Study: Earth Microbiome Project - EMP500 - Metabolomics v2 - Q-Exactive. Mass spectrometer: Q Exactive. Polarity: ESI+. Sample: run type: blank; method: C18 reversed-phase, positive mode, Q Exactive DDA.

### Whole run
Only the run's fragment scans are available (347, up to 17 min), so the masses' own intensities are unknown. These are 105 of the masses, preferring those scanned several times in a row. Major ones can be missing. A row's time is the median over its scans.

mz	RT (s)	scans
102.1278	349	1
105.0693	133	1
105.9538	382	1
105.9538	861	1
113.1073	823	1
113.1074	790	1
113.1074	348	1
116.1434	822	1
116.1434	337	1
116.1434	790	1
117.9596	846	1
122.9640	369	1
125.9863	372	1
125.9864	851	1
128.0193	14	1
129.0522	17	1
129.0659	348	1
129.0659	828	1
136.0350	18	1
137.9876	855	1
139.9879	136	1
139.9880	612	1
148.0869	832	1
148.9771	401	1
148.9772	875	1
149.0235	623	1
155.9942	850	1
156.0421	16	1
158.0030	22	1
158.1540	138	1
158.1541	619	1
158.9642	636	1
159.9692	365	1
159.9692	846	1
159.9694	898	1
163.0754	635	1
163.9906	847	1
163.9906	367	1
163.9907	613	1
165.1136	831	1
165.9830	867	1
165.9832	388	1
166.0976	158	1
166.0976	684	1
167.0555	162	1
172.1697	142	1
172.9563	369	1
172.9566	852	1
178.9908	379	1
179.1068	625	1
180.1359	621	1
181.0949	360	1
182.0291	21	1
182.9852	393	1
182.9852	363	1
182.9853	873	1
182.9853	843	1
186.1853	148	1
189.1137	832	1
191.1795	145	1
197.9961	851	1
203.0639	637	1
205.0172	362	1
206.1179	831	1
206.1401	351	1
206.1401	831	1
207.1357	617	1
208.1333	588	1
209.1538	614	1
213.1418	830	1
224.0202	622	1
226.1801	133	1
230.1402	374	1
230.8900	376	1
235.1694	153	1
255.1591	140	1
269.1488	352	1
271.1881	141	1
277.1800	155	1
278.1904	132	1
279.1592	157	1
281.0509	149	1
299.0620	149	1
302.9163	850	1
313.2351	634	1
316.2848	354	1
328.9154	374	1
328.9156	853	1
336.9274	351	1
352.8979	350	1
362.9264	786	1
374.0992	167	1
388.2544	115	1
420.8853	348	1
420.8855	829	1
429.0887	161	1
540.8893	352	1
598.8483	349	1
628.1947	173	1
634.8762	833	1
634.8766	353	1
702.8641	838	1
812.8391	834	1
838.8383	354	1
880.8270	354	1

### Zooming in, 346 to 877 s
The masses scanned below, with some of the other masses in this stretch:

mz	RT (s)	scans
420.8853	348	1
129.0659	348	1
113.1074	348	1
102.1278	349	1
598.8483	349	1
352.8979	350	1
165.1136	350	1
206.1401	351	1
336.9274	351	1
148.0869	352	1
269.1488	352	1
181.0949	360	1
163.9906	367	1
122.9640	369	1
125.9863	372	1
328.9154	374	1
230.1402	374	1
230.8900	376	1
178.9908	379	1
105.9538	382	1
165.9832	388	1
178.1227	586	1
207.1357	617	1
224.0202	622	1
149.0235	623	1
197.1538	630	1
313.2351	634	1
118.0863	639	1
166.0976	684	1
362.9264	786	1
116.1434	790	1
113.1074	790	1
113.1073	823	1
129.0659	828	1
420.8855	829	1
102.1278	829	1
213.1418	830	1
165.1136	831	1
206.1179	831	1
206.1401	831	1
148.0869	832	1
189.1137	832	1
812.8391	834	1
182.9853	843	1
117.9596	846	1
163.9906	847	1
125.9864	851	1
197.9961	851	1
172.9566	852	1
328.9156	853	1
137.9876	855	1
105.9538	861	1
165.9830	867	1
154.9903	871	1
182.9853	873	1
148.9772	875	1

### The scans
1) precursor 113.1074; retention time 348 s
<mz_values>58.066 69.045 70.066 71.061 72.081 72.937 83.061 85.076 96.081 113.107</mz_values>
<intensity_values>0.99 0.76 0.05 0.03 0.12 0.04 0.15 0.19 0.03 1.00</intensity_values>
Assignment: C6H13N2+; most likely C6H12N2 as [M+H]+. No structure assigned. Class: Organonitrogen compounds.
Assigned peaks:
- 113.107 = C6H13N2+ precursor
- 85.076 = C4H9N2+ (loss of C2H4)
- 83.061 = C4H7N2+ (loss of C2H6)
- 72.081 = C4H10N+ (loss of C2H3N)
- 70.066 = C4H8N+ (loss of C2H5N)
- 69.045 = C3H5N2+ (loss of C3H8)
- 58.066 = C3H8N+ (loss of C3H5N)
Candidates for C6H13N2 [M]+, with the chance of each:
- cyanomethyl-ethyl-dimethylazanium, CC[N+](C)(C)CC#N 0.15
- not listed 0.85

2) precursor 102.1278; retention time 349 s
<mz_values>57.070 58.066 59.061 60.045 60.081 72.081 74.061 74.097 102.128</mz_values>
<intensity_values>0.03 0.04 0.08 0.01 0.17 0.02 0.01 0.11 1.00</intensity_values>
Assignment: Ion formula C6H16N+; adduct and structure open.
Assigned peaks:
- 102.128 = C6H16N+ precursor
- 74.097 = C4H12N+ (loss of C2H4)
- 72.081 = C4H10N+ (loss of C2H6)
- 60.081 = C3H10N+ (loss of C3H6)
- 58.066 = C3H8N+ (loss of C3H8)
- 57.070 = C4H9+ (loss of C2H7N)

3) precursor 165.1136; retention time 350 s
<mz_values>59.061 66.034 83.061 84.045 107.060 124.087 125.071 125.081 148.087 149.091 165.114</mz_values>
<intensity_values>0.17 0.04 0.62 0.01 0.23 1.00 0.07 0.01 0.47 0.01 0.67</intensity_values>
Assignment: Ion formula C8H13N4+; adduct and structure open.
Assigned peaks:
- 165.114 = C8H13N4+ precursor
- 148.087 = C8H10N3+ (loss of NH3)
- 124.087 = C6H10N3+ (loss of C2H3N)
- 107.060 = C6H7N2+ (loss of C2H6N2)
- 83.061 = C4H7N2+ (loss of C4H6N2)
- 59.061 = C2H7N2+

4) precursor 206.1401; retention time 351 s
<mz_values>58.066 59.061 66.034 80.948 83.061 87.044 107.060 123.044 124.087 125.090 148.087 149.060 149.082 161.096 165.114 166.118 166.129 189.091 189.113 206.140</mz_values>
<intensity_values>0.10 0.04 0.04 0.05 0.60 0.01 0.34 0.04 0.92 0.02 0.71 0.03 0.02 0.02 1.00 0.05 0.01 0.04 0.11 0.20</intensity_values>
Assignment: Ion formula C10H16N5+; adduct and structure open.
Assigned peaks:
- 206.140 = C10H16N5+ precursor
- 189.113 = C10H13N4+ (loss of NH3)
- 165.114 = C8H13N4+ (loss of C2H3N)
- 148.087 = C8H10N3+ (loss of C2H6N2)
- 124.087 = C6H10N3+ (loss of C4H6N2)
- 107.060 = C6H7N2+ (loss of C4H9N3)
- 83.061 = C4H7N2+
- 66.034 = C4H4N+
- 58.066 = C3H8N+

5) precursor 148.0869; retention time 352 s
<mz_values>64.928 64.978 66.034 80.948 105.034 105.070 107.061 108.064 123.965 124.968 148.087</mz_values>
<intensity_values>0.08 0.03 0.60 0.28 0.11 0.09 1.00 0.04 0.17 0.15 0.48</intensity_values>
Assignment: Ion formula C8H10N3+; adduct and structure open.
Assigned peaks:
- 148.087 = C8H10N3+ precursor
- 107.061 = C6H7N2+ (loss of C2H3N)
- 66.034 = C4H4N+ (loss of C4H6N2)

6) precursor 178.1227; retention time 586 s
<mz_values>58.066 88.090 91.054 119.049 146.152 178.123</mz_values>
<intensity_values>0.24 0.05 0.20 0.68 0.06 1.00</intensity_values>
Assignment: Ion formula C11H16NO+; adduct and structure open.
Assigned peaks:
- 178.123 = C11H16NO+ precursor
- 119.049 = C8H7O+ (loss of C3H9N)
- 91.054 = C7H7+ (loss of C4H9NO)
- 58.066 = C3H8N+
Candidates for C11H16NO [M]+, with the chance of each:
- (3-formylphenyl)methyl-trimethylazanium, C[N+](C)(C)Cc1cccc(C=O)c1 0.18
- (2-formylphenyl)methyl-trimethylazanium, C[N+](C)(C)Cc1ccccc1C=O 0.18
- trimethyl(phenacyl)azanium, C[N+](C)(C)CC(=O)c1ccccc1 0.16
- (4-formylphenyl)methyl-trimethylazanium, C[N+](C)(C)Cc1ccc(C=O)cc1 0.04
- not listed 0.44

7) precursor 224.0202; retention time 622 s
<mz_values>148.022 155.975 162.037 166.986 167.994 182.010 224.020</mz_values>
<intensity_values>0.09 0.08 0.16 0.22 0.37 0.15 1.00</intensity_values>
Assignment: C10H10NOS2+; most likely C10H9NOS2 as [M+H]+. No structure assigned.
Assigned peaks:
- 224.020 = C10H10NOS2+ precursor
- 182.010 = C8H8NS2+ (loss of C2H2O)
- 167.994 = C7H6NS2+ (loss of C3H4O)
- 166.986 = C7H5NS2+•
- 162.037 = C9H8NS+ (loss of CH2OS)
- 148.022 = C8H6NS+ (loss of C2H4OS)
Candidates for C10H9NOS2 [M+H]+, with the chance of each:
- 1-(1,3-benzothiazol-2-ylsulfanyl)propan-2-one, CC(=O)CSc1nc2ccccc2s1 0.60
- not listed 0.40

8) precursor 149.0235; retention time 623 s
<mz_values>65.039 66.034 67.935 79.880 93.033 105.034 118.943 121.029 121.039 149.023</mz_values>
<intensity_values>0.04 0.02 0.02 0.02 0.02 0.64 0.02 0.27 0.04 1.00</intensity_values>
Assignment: Ion formula C8H5O3+; adduct and structure open.
Assigned peaks:
- 149.023 = C8H5O3+ precursor
- 121.029 = C7H5O2+ (loss of CO)
- 105.034 = C7H5O+ (loss of CO2)
- 65.039 = C5H5+ (loss of C3O3)

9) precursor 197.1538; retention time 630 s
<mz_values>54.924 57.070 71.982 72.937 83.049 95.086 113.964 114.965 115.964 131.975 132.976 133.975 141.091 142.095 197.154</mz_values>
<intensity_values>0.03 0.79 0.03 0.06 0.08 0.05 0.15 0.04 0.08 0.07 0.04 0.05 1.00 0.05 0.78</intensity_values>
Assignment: C12H21O2+; most likely C12H20O2 as [M+H]+. No structure assigned.
Assigned peaks:
- 197.154 = C12H21O2+ precursor
- 141.091 = C8H13O2+ (loss of C4H8)
- 95.086 = C7H11+
- 83.049 = C5H7O+
- 57.070 = C4H9+
Candidates for C12H20O2 [M+H]+, with the chance of each:
- 2-tert-butyl-5,5-dimethylcyclohexane-1,3-dione, CC1(C)CC(=O)C(C(C)(C)C)C(=O)C1 0.26
- 5,5-dimethyl-3-(2-methylpropoxy)cyclohex-2-en-1-one, CC(C)COC1=CC(=O)CC(C)(C)C1 0.06
- not listed 0.68

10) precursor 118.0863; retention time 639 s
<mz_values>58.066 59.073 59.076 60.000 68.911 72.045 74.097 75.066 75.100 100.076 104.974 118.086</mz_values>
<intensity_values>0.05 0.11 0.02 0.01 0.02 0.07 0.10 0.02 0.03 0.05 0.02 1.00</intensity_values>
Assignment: Ion formula C5H12NO2+; adduct and structure open.
Assigned peaks:
- 118.086 = C5H12NO2+ precursor
- 100.076 = C5H10NO+ (loss of H2O)
- 74.097 = C4H12N+ (loss of CO2)
- 72.045 = C3H6NO+ (loss of C2H6O)
- 58.066 = C3H8N+ (loss of C2H4O2)

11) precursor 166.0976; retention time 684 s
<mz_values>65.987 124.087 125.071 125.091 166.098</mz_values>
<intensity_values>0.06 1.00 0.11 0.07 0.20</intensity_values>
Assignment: C8H12N3O+; most likely C8H11N3O as [M+H]+. No structure assigned.
Assigned peaks:
- 166.098 = C8H12N3O+ precursor
- 125.071 = C6H9N2O+ (loss of C2H3N)
- 124.087 = C6H10N3+ (loss of C2H2O)
Candidates for C8H11N3O [M+H]+, with the chance of each:
- N-(4,6-dimethylpyrimidin-2-yl)acetamide, CC(=O)Nc1nc(C)cc(C)n1 0.05
- N-(2,5-dimethylpyrimidin-4-yl)acetamide, CC(=O)Nc1nc(C)ncc1C (in silico) 0.05
- not listed 0.90

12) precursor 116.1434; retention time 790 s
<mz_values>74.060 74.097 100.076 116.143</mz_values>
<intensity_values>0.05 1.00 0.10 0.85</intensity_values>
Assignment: C7H18N+; most likely C7H17N as [M+H]+. No structure assigned.
Assigned peaks:
- 116.143 = C7H18N+ precursor
- 74.097 = C4H12N+ (loss of C3H6)
Candidates for C7H17N [M+H]+, with the chance of each:
- CCCN(CC)CC 0.27
- Heptylamine, CCCCCCCN 0.08
- N-methyl-N-propan-2-ylpropan-2-amine, CC(C)N(C)C(C)C 0.05
- N-methyl-N-propan-2-ylpropan-1-amine, CCCN(C)C(C)C 0.03
- not listed 0.57

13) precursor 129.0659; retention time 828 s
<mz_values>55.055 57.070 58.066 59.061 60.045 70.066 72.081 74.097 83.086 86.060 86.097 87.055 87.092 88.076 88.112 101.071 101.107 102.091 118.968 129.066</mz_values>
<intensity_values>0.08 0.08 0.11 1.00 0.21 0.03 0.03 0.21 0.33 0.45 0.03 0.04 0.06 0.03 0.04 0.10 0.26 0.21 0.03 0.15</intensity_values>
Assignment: Ion formula C5H9N2O2+; adduct and structure open.
Assigned peaks:
- 129.066 = C5H9N2O2+ precursor
- 101.071 = C4H9N2O+ (loss of CO)
- 87.055 = C3H7N2O+ (loss of C2H2O)
- 86.060 = C4H8NO+ (loss of HNCO)
- 60.045 = C2H6NO+ (loss of C3H3NO)
- 59.061 = C2H7N2+ (loss of C3H2O2)
- 58.066 = C3H8N+ (loss of C2HNO2)
- 57.070 = C4H9+ (loss of CN2O2)
- 55.055 = C4H7+ (loss of CH2N2O2)

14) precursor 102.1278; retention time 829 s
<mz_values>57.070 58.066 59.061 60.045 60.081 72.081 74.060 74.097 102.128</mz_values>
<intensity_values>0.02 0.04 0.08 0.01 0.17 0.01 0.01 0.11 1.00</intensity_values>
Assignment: Ion formula C6H16N+; adduct and structure open.
Assigned peaks:
- 102.128 = C6H16N+ precursor
- 74.097 = C4H12N+ (loss of C2H4)
- 72.081 = C4H10N+ (loss of C2H6)
- 60.081 = C3H10N+ (loss of C3H6)
- 58.066 = C3H8N+ (loss of C3H8)
- 57.070 = C4H9+ (loss of C2H7N)

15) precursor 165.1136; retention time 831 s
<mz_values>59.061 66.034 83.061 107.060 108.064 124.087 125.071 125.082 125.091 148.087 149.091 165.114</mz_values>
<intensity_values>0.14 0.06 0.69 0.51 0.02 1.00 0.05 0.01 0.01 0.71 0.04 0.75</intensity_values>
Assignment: Ion formula C8H13N4+; adduct and structure open.
Assigned peaks:
- 165.114 = C8H13N4+ precursor
- 148.087 = C8H10N3+ (loss of NH3)
- 124.087 = C6H10N3+ (loss of C2H3N)
- 107.060 = C6H7N2+ (loss of C2H6N2)
- 83.061 = C4H7N2+ (loss of C4H6N2)
- 66.034 = C4H4N+ (loss of C4H9N3)
- 59.061 = C2H7N2+

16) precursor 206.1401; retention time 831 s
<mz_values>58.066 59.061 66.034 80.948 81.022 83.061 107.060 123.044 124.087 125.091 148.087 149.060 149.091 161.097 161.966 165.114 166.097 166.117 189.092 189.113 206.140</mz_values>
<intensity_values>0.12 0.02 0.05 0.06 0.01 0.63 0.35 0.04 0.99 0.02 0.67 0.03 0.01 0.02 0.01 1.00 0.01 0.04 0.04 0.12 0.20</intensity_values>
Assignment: Ion formula C10H16N5+; adduct and structure open.
Assigned peaks:
- 206.140 = C10H16N5+ precursor
- 189.113 = C10H13N4+ (loss of NH3)
- 165.114 = C8H13N4+ (loss of C2H3N)
- 148.087 = C8H10N3+ (loss of C2H6N2)
- 124.087 = C6H10N3+ (loss of C4H6N2)
- 107.060 = C6H7N2+ (loss of C4H9N3)
- 83.061 = C4H7N2+
- 66.034 = C4H4N+
- 58.066 = C3H8N+

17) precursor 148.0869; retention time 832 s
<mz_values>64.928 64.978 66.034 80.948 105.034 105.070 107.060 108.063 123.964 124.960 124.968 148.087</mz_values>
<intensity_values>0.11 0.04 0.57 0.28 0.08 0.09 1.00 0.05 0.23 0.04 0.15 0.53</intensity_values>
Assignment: Ion formula C8H10N3+; adduct and structure open.
Assigned peaks:
- 148.087 = C8H10N3+ precursor
- 107.060 = C6H7N2+ (loss of C2H3N)
- 66.034 = C4H4N+ (loss of C4H6N2)

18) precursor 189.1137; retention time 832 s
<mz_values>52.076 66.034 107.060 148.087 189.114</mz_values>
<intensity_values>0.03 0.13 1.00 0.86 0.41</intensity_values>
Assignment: Ion formula C10H13N4+; adduct and structure open.
Assigned peaks:
- 189.114 = C10H13N4+ precursor
- 148.087 = C8H10N3+ (loss of C2H3N)
- 107.060 = C6H7N2+ (loss of C4H6N2)
- 66.034 = C4H4N+

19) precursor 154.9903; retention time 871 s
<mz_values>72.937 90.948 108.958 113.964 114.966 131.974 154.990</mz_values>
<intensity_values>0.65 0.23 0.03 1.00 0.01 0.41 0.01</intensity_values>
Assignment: Likely inorganic or metal-containing ion.

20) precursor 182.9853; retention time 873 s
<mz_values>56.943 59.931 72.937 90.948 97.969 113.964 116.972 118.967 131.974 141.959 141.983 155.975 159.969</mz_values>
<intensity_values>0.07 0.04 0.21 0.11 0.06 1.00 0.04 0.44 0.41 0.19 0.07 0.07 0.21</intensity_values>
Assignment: Likely inorganic or metal-containing ion.

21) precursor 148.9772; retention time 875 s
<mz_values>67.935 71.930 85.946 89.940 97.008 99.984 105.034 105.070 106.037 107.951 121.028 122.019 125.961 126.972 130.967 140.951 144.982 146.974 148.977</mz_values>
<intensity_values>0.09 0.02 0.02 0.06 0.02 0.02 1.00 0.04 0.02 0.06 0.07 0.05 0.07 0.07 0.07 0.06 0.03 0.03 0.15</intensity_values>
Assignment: Likely inorganic or metal-containing ion. This scan alone may not settle the call.

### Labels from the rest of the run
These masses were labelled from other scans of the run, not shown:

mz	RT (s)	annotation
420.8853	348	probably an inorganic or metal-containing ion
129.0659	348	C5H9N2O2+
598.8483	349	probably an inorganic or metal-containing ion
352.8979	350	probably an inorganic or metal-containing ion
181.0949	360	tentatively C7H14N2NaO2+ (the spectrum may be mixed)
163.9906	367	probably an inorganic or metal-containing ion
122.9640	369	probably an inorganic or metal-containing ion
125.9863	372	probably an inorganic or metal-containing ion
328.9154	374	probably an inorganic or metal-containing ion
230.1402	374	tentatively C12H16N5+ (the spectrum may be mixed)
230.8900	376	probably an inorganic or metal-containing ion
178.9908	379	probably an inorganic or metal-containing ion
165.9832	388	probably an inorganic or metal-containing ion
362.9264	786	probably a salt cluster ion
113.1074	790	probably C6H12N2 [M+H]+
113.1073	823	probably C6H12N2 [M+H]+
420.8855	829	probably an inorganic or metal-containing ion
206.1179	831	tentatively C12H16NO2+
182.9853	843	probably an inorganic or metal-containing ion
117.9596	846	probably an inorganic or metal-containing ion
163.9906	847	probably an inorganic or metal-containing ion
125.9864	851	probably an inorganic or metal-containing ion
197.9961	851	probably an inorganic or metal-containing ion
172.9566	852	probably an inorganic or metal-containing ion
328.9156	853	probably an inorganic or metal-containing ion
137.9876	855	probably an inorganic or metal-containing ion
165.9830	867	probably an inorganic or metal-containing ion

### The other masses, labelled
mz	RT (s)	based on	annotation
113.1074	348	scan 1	probably C6H12N2 [M+H]+
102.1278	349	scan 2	C6H16N+
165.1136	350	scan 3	C8H13N4+
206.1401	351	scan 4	C10H16N5+
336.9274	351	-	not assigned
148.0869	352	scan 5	C8H10N3+
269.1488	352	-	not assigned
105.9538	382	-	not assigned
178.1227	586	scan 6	C11H16NO+
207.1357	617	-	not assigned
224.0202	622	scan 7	probably C10H9NOS2 [M+H]+
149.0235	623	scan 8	C8H5O3+
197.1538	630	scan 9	probably C12H20O2 [M+H]+
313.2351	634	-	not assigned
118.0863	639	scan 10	C5H12NO2+
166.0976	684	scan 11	probably C8H11N3O [M+H]+
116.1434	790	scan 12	probably C7H17N [M+H]+
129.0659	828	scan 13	C5H9N2O2+
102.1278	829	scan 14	C6H16N+
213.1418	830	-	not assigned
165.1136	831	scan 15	C8H13N4+
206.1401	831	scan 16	C10H16N5+
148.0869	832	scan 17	C8H10N3+
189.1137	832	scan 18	C10H13N4+
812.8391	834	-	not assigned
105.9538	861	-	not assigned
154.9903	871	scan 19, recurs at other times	probably an inorganic or metal-containing ion (perhaps background, or a peak's tail)
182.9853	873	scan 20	probably an inorganic or metal-containing ion
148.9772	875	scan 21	probably an inorganic or metal-containing ion